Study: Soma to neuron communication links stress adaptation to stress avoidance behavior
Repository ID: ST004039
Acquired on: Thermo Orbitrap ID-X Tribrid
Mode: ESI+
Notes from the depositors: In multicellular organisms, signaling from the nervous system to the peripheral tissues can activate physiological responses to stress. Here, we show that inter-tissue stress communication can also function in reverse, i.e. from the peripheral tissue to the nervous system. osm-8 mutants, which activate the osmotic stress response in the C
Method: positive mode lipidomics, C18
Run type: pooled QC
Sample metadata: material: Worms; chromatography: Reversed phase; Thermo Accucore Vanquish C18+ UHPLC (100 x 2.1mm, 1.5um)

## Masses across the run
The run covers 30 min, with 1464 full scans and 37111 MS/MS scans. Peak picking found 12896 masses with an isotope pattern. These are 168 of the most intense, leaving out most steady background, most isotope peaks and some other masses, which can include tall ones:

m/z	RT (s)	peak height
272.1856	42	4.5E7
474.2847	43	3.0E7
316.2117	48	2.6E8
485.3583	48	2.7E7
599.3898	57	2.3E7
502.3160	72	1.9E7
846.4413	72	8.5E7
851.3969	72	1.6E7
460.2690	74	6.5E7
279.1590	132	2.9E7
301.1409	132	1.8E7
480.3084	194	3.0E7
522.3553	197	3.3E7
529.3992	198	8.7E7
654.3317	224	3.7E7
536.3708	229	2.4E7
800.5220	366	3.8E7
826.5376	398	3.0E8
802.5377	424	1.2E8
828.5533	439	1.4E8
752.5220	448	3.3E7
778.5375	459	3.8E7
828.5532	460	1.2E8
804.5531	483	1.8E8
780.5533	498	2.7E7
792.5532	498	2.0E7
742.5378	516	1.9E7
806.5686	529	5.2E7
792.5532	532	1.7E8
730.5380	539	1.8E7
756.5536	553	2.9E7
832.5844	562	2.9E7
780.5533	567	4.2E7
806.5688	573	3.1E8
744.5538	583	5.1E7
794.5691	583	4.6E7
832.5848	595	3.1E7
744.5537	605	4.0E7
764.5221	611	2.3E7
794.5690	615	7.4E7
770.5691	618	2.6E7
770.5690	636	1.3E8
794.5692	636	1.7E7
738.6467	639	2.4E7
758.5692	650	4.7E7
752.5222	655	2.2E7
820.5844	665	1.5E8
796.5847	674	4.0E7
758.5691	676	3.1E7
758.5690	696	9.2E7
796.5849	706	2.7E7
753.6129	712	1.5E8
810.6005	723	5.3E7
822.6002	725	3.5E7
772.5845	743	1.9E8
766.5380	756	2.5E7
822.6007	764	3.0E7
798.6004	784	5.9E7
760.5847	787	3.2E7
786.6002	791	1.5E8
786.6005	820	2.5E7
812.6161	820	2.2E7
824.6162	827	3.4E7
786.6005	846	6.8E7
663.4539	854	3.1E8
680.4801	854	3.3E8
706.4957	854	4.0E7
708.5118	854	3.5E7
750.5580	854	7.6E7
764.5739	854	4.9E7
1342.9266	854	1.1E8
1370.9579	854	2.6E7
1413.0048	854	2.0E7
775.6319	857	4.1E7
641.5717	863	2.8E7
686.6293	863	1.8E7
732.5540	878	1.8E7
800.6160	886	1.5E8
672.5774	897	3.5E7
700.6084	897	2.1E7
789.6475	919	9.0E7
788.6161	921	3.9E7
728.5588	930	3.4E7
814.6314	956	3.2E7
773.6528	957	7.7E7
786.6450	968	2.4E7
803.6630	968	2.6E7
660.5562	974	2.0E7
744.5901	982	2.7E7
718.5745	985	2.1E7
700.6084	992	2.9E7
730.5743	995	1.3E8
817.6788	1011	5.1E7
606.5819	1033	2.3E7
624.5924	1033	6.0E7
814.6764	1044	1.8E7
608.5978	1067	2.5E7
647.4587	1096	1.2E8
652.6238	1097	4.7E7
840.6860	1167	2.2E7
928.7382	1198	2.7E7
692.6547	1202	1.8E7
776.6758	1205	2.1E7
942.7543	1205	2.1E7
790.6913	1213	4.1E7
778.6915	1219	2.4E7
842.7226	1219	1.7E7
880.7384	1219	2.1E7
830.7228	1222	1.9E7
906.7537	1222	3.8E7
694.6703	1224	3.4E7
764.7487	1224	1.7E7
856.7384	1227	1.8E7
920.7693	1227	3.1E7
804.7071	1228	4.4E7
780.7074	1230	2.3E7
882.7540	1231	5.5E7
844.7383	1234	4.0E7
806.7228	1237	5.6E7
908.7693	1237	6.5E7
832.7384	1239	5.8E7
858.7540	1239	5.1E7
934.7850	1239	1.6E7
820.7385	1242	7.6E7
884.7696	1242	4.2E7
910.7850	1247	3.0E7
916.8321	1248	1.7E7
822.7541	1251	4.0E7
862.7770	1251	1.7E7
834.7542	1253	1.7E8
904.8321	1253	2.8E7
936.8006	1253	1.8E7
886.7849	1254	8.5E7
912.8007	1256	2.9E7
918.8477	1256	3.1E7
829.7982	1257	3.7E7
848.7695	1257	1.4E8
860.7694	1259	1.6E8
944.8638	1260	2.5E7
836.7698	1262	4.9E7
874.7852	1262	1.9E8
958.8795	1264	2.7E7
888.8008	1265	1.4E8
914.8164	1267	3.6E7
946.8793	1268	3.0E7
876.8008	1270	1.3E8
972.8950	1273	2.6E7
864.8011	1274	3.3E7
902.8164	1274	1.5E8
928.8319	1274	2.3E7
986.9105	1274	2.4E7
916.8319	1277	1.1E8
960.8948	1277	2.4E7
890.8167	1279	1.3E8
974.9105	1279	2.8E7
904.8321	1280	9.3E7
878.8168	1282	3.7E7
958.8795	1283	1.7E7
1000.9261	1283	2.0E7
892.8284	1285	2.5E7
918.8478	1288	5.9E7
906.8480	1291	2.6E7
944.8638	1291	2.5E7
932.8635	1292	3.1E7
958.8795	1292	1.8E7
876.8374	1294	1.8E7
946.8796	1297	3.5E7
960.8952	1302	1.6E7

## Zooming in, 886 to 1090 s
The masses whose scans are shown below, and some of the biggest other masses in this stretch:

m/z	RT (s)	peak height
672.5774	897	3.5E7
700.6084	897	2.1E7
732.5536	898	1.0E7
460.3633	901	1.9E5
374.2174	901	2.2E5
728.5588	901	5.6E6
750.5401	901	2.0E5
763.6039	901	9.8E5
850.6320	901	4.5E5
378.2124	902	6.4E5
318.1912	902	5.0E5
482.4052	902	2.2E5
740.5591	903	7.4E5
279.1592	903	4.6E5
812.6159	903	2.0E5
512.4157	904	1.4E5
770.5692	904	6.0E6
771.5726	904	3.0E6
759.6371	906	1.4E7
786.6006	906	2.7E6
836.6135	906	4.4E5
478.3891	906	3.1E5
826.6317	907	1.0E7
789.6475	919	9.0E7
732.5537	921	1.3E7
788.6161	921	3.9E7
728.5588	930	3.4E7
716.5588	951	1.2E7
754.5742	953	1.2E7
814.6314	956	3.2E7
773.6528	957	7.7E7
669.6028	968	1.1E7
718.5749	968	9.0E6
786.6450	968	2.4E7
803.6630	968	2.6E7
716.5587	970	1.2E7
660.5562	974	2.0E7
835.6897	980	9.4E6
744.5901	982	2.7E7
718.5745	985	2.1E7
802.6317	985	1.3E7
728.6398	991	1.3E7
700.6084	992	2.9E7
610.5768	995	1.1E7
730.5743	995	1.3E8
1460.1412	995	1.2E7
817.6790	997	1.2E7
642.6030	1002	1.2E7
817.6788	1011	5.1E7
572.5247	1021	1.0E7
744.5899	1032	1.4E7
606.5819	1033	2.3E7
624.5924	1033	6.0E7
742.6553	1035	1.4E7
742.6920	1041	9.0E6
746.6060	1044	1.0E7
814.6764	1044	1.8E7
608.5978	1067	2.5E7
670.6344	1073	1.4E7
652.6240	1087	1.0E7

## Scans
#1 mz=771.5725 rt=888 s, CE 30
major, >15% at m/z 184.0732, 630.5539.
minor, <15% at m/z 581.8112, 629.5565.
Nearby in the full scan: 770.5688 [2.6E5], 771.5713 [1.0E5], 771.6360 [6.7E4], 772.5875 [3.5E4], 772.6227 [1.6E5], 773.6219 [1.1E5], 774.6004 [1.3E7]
Best ion formula, uncertain: C43H81NO8P+. (p = 0.86) Class: Glycerophospholipids. What was isolated is the M+1 isotope of that ion.

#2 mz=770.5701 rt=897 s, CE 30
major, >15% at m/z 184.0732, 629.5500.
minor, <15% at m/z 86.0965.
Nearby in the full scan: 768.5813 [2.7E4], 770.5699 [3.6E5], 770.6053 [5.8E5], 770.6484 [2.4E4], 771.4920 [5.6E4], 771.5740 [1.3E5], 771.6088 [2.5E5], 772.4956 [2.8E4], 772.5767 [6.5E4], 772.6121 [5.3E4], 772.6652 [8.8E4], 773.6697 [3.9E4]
Composition C43H81NO8P+; not identified further. (p = 1.00). Class: Glycerophospholipids.
Peaks: 629.5500: C41H73O4+ | 184.0732: C5H15NO4P+

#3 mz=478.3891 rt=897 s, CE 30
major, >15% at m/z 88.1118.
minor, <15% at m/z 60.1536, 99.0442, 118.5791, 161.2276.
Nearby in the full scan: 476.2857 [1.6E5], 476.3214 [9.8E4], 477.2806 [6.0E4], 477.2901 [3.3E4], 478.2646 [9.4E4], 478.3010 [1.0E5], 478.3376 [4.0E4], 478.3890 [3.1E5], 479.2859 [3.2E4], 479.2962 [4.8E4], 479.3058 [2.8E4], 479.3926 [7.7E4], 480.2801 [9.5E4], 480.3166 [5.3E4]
Best ion formula, uncertain: C29H52NO4+. (p = 0.76).
Peaks: 99.0442: C5H7O2+ | 88.1118: C5H14N+

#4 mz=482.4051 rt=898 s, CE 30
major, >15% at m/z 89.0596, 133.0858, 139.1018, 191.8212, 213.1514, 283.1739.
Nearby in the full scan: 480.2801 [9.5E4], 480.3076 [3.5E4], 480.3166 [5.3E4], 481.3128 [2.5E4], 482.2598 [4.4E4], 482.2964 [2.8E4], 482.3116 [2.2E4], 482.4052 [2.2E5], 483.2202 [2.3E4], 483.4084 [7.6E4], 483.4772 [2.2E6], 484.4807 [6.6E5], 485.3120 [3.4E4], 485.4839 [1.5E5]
Ion C25H56NO7+, likely [M+NH4]+ of C25H52O7; structure open. (p = 0.96). Class: Organooxygen compounds.
Peaks: 283.1739: C12H27O7+

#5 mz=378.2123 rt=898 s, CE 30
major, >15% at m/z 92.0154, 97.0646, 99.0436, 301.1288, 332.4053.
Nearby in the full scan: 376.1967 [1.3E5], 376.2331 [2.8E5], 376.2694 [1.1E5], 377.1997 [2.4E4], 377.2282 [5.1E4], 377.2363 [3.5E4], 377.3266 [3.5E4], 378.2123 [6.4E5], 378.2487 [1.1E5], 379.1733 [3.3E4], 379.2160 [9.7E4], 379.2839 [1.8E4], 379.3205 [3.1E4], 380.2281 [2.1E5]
Ion C17H32NO8+, likely [M+NH4]+ of C17H28O8; structure open. This scan alone may not settle the call. (p = 0.86).
Possible structures for C17H28O8 [M+NH4]+ (probability): C(OCC(COCC1CO1)(COCC1CO1)COCC1CO1)C1CO1, p=0.34 | CCC(=O)OCC(COC(=O)CC)(COC(=O)CC)COC(=O)CC, p=0.05 | not listed, p=0.61
Peaks: 99.0436: C5H7O2+ | 97.0646: C6H9O+

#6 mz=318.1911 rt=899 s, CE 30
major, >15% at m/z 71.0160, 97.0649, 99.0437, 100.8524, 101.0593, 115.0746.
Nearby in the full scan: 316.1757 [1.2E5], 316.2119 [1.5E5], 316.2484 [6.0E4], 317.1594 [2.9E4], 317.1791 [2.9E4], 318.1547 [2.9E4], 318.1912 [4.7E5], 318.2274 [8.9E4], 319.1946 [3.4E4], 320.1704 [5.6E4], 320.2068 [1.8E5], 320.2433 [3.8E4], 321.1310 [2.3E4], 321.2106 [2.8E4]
Best ion formula, uncertain: C15H28NO6+. (p = 0.87).
Peaks: 115.0746: C6H11O2+ | 101.0593: C5H9O2+ | 99.0437: C5H7O2+ | 97.0649: C6H9O+

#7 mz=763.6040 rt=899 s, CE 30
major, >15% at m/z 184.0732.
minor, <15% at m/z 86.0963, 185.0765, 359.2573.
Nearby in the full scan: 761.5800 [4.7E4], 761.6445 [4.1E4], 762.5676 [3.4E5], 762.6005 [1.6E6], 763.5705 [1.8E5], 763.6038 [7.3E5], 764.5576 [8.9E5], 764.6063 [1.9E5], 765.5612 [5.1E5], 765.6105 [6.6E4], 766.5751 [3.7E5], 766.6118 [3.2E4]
Likely the lipid PC 34:0 (C42H84NO8P, [M+H]+). What was isolated is the M+1 isotope of that ion. (p = 0.88)

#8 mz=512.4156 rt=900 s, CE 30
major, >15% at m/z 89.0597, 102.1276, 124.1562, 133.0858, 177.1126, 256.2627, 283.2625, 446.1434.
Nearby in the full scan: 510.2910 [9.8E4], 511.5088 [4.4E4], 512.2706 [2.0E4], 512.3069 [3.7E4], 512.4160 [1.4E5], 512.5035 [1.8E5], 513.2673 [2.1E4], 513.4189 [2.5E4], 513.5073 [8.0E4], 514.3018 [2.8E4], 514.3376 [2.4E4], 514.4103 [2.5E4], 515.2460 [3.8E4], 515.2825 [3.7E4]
Best ion formula, uncertain: C26H58NO8+. (p = 0.89) Class: Organooxygen compounds. The spectrum may be mixed.
Peaks: 256.2627: C16H34NO+ | 177.1126: C8H17O4+ | 133.0858: C6H13O3+ | 89.0597: C4H9O2+

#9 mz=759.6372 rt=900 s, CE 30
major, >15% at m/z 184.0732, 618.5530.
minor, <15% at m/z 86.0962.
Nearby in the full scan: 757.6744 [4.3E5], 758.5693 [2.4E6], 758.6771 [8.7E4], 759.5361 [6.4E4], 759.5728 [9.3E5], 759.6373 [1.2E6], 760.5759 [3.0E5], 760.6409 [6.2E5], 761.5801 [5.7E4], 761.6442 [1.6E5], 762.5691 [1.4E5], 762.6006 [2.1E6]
Level 3: SM 38:1;O2 | C43H87N2O6P | [M+H]+. Only the total of carbons and double bonds is known.
Peaks: 184.0732: C5H15NO4P+

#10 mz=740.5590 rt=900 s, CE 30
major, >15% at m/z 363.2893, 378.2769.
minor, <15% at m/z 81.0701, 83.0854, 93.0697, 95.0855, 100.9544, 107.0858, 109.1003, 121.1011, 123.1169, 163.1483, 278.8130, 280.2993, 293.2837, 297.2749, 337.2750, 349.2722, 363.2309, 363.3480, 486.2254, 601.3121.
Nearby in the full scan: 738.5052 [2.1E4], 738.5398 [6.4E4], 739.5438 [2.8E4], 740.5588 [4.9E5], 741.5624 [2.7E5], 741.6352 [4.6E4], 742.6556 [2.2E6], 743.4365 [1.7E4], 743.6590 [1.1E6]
Composition C42H79NO7P+; not identified further. (p = 1.00). Class: Glycerophospholipids.
Peaks: 378.2769: C19H41NO4P+ | 363.2893: C23H39O3+ | 363.2309: C25H31O2+ | 349.2722: C22H37O3+ | 337.2750: C24H35N+• | 293.2837: C20H37O+ | 280.2993: C19H38N+ | 123.1169: C9H15+ | 121.1011: C9H13+ | 109.1003: C8H13+ | 107.0858: C8H11+ | 95.0855: C7H11+ | 93.0697: C7H9+ | 81.0701: C6H9+

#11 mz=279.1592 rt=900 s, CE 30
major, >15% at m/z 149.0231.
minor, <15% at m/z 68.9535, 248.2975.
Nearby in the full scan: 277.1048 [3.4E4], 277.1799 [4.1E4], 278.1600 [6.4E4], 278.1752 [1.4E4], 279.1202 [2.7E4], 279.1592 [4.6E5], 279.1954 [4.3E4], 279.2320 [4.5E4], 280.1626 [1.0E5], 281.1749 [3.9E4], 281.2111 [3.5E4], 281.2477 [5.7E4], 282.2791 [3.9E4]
Best ion formula, uncertain: C16H23O4+. (p = 0.89). Class: Benzene and substituted derivatives.
Possible structures for C16H22O4 [M+H]+ (probability): Dibutyl phthalate, CCCCOC(=O)c1ccccc1C(=O)OCCCC, p=0.26 | Diisobutyl phthalate, CC(C)COC(=O)c1ccccc1C(=O)OCC(C)C, p=0.06 | Octyl hydrogen phthalate, CCCCCCCCOC(=O)c1ccccc1C(=O)O, p=0.05 | not listed, p=0.63
Peaks: 149.0231: C8H5O3+

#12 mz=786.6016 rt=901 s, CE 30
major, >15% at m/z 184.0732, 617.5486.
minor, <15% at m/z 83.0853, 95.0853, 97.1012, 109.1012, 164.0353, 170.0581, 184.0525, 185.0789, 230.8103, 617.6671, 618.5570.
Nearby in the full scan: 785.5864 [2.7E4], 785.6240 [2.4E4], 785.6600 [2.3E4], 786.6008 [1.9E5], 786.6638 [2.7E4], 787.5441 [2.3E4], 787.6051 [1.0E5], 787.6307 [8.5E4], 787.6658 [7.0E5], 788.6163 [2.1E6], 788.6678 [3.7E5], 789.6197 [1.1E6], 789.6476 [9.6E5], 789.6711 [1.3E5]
Lipid: PC 36:2 (C44H84NO8P, [M+H]+). Only the total of carbons and double bonds is known.
Peaks: 618.5570: C36H77NO4P+ | 617.5486: C40H73O4+ | 184.0732: C5H15NO4P+ | 170.0581: C4H13NO4P+ | 109.1012: C8H13+ | 97.1012: C7H13+ | 95.0853: C7H11+ | 83.0853: C6H11+

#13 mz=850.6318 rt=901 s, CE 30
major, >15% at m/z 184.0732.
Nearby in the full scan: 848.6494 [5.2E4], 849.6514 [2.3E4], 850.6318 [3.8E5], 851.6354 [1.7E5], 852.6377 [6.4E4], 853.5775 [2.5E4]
Ion C49H89NO8P+, likely [M+H]+ of C49H88NO8P; structure open. (p = 0.93). Class: Glycerophospholipids.
Peaks: 184.0732: C5H15NO4P+

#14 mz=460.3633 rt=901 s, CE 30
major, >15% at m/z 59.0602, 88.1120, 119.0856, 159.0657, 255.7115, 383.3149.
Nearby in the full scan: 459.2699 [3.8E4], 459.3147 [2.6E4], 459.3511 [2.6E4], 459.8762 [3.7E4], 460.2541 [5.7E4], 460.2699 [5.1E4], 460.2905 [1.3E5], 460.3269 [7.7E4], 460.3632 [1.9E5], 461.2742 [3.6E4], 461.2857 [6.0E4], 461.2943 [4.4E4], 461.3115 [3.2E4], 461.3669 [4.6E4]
Composition C25H50NO6+; not identified further. (p = 0.96).
Peaks: 383.3149: C23H43O4+ (loss of C2H7NO2) | 159.0657: C7H11O4+ | 119.0856: C9H11+

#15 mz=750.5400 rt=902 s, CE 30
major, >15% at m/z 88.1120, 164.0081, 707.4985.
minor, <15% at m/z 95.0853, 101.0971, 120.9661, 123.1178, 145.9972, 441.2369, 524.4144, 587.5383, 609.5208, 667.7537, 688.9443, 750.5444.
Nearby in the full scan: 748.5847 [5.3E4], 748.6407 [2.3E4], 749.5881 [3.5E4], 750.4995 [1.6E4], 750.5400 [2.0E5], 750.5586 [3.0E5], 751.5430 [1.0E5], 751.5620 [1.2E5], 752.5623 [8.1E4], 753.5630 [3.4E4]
Likely the lipid PE O-36:3 (C41H78NO7P, [M+Na]+). (p = 0.80) The spectrum may be mixed.
Peaks: 750.5444: precursor | 707.4985: C39H73NaO7P+ (loss of C2H5N) | 587.5383: C39H71O3+ | 164.0081: C2H8NNaO4P+ | 145.9972: C2H6NNaO3P+ | 95.0853: C7H11+ | 88.1120: C5H14N+

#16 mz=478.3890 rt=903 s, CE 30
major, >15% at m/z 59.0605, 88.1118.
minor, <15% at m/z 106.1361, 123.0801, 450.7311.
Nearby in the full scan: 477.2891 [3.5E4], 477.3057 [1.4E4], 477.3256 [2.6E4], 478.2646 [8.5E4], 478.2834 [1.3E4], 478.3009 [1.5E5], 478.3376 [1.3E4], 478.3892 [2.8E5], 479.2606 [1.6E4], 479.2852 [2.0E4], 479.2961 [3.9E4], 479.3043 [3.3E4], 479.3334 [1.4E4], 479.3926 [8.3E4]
Composition C29H52NO4+; not identified further. (p = 0.91). Class: Steroids and steroid derivatives.
Peaks: 123.0801: C8H11O+ | 88.1118: C5H14N+

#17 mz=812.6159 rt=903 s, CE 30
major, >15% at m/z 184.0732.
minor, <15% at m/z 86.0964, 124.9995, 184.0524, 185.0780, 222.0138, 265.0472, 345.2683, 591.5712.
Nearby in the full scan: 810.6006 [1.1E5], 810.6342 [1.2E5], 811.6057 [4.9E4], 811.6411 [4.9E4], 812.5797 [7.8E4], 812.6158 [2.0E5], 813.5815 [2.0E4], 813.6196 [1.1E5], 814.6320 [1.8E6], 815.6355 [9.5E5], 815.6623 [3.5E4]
Lipid: PC 38:3 (C46H86NO8P, [M+H]+). Sum composition; the individual chains are not resolved.
Peaks: 184.0732: C5H15NO4P+

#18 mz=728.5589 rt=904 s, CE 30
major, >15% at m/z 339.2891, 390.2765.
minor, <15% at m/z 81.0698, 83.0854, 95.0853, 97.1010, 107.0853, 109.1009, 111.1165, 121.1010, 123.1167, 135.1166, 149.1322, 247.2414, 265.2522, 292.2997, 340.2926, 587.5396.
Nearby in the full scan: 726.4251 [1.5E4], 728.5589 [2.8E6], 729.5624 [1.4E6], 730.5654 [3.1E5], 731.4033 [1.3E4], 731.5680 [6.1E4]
Elutes with scan 15, and the two masses fit one molecule, C41H78NO7P, as [M+Na]+ there and [M+H]+ here. So this ion is probably C41H79NO7P+.
Peaks: 390.2765: C20H41NO4P+ | 339.2891: C21H39O3+ | 292.2997: C20H38N+ | 135.1166: C10H15+ | 121.1010: C9H13+ | 109.1009: C8H13+ | 97.1010: C7H13+ | 95.0853: C7H11+ | 83.0854: C6H11+ | 81.0698: C6H9+

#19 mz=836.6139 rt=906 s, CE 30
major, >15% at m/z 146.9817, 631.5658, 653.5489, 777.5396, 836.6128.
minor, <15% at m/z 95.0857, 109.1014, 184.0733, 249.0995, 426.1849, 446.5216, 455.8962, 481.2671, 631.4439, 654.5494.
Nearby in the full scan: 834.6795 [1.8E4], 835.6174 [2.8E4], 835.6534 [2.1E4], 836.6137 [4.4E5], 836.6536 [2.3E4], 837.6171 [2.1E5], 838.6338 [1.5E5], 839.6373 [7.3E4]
Lipid PC 38:2 (C46H88NO8P, [M+Na]+); chains and positions are not fixed. Another ion of the same compound would help confirm this. (p = 0.92).
Peaks: 836.6128: precursor | 777.5396: C43H79NaO8P+ (loss of C3H9N) | 653.5489: C43H73O4+ | 631.5658: C41H75O4+ | 631.4439: C36H65NaO5P+ | 481.2671: C24H43NaO6P+ | 146.9817: C2H5NaO4P+ | 95.0857: C7H11+

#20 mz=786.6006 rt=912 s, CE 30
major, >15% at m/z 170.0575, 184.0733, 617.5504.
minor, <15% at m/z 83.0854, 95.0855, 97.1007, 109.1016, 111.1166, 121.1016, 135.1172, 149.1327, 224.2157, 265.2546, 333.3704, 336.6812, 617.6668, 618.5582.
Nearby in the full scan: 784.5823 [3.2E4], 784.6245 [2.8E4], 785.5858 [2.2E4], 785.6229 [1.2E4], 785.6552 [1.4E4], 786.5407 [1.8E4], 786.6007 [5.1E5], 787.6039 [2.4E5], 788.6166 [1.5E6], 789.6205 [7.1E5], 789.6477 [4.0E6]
phosphatidylcholine; PC 36:2; C44H84NO8P; [M+H]+. Only the total of carbons and double bonds is known.
Peaks: 617.5504: C40H73O4+ | 184.0733: C5H15NO4P+ | 170.0575: C4H13NO4P+ | 149.1327: C11H17+ | 135.1172: C10H15+ | 121.1016: C9H13+ | 111.1166: C8H15+ | 109.1016: C8H13+ | 97.1007: C7H13+ | 95.0855: C7H11+ | 83.0854: C6H11+

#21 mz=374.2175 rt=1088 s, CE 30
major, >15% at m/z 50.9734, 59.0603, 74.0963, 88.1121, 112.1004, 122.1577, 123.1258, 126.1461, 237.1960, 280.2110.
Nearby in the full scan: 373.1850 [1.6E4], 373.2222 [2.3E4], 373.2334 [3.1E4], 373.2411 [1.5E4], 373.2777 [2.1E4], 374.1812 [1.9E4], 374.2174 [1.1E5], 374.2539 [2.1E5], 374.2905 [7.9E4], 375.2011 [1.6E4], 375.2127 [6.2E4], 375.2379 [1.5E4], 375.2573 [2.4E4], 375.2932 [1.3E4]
Best ion formula, uncertain: C18H32NO7+. This scan alone may not settle the call. The spectrum may be mixed.

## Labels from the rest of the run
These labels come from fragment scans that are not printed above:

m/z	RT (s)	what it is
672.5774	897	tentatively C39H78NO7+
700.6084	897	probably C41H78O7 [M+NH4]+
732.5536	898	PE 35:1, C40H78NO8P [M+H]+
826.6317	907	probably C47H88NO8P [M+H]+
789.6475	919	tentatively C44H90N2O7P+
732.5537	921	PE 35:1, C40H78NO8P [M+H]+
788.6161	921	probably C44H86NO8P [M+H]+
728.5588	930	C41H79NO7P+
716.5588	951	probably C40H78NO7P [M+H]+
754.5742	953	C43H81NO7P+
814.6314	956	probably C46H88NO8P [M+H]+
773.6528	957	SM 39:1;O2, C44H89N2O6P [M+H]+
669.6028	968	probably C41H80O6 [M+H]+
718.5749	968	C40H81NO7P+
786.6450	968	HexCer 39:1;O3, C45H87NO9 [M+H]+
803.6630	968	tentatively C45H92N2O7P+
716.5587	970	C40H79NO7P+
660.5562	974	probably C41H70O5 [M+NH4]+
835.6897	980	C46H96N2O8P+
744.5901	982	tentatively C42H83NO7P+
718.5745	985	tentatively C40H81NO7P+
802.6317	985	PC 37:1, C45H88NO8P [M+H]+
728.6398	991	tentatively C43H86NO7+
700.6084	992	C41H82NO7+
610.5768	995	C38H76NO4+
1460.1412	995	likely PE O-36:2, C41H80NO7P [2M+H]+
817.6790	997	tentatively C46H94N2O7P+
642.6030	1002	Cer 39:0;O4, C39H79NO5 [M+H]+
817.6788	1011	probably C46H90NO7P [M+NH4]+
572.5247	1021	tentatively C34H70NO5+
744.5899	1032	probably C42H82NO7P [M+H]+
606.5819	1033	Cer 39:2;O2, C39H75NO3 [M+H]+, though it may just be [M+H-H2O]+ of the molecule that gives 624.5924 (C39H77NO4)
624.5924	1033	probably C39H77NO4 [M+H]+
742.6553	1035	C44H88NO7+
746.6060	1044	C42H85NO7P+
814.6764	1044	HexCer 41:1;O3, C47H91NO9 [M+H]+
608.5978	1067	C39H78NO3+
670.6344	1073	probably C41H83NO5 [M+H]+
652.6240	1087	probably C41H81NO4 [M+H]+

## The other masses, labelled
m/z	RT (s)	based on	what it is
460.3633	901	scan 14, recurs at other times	C25H50NO6+ (perhaps background, or a peak's tail)
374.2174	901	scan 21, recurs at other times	tentatively C18H32NO7+ (the spectrum may be mixed) (perhaps background, or a peak's tail)
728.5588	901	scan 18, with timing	probably [M+H]+ of the molecule that gives 750.5401 (likely PE O-36:3)
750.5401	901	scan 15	likely PE O-36:3, C41H78NO7P [M+Na]+ (the spectrum may be mixed)
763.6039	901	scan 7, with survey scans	probably an isotope peak of 762.6006
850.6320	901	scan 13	probably C49H88NO8P [M+H]+
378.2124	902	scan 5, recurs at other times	probably C17H28O8 [M+NH4]+ (perhaps background, or a peak's tail)
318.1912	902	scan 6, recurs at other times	tentatively C15H28NO6+ (perhaps background, or a peak's tail)
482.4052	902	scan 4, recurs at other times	probably C25H52O7 [M+NH4]+ (perhaps background, or a peak's tail)
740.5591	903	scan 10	C42H79NO7P+
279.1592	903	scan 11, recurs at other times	tentatively C16H23O4+ (perhaps background, or a peak's tail)
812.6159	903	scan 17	PC 38:3, C46H86NO8P [M+H]+
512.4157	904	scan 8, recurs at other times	tentatively C26H58NO8+ (the spectrum may be mixed) (perhaps background, or a peak's tail)
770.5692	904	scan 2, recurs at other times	C43H81NO8P+ (perhaps background, or a peak's tail)
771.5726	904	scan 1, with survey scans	probably an isotope peak of 770.5692
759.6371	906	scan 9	SM 38:1;O2, C43H87N2O6P [M+H]+
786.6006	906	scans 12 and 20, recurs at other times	PC 36:2, C44H84NO8P [M+H]+ (perhaps background, or a peak's tail)
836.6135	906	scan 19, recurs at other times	likely PC 38:2, C46H88NO8P [M+Na]+ (perhaps background, or a peak's tail)
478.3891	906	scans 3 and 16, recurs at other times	tentatively C29H52NO4+ (perhaps background, or a peak's tail)
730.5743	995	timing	probably [M+H]+ of the molecule that gives 1460.1412 (likely PE O-36:2)
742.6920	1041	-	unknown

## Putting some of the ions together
- At 901 s, 2 masses probably come from one molecule, likely PE O-36:3 (C41H78NO7P): 750.5401 [M+Na]+ and 728.5588 [M+H]+.
- At 995 s, 2 masses probably come from one molecule, likely PE O-36:2 (C41H80NO7P): 1460.1412 [2M+H]+ and 730.5743 [M+H]+.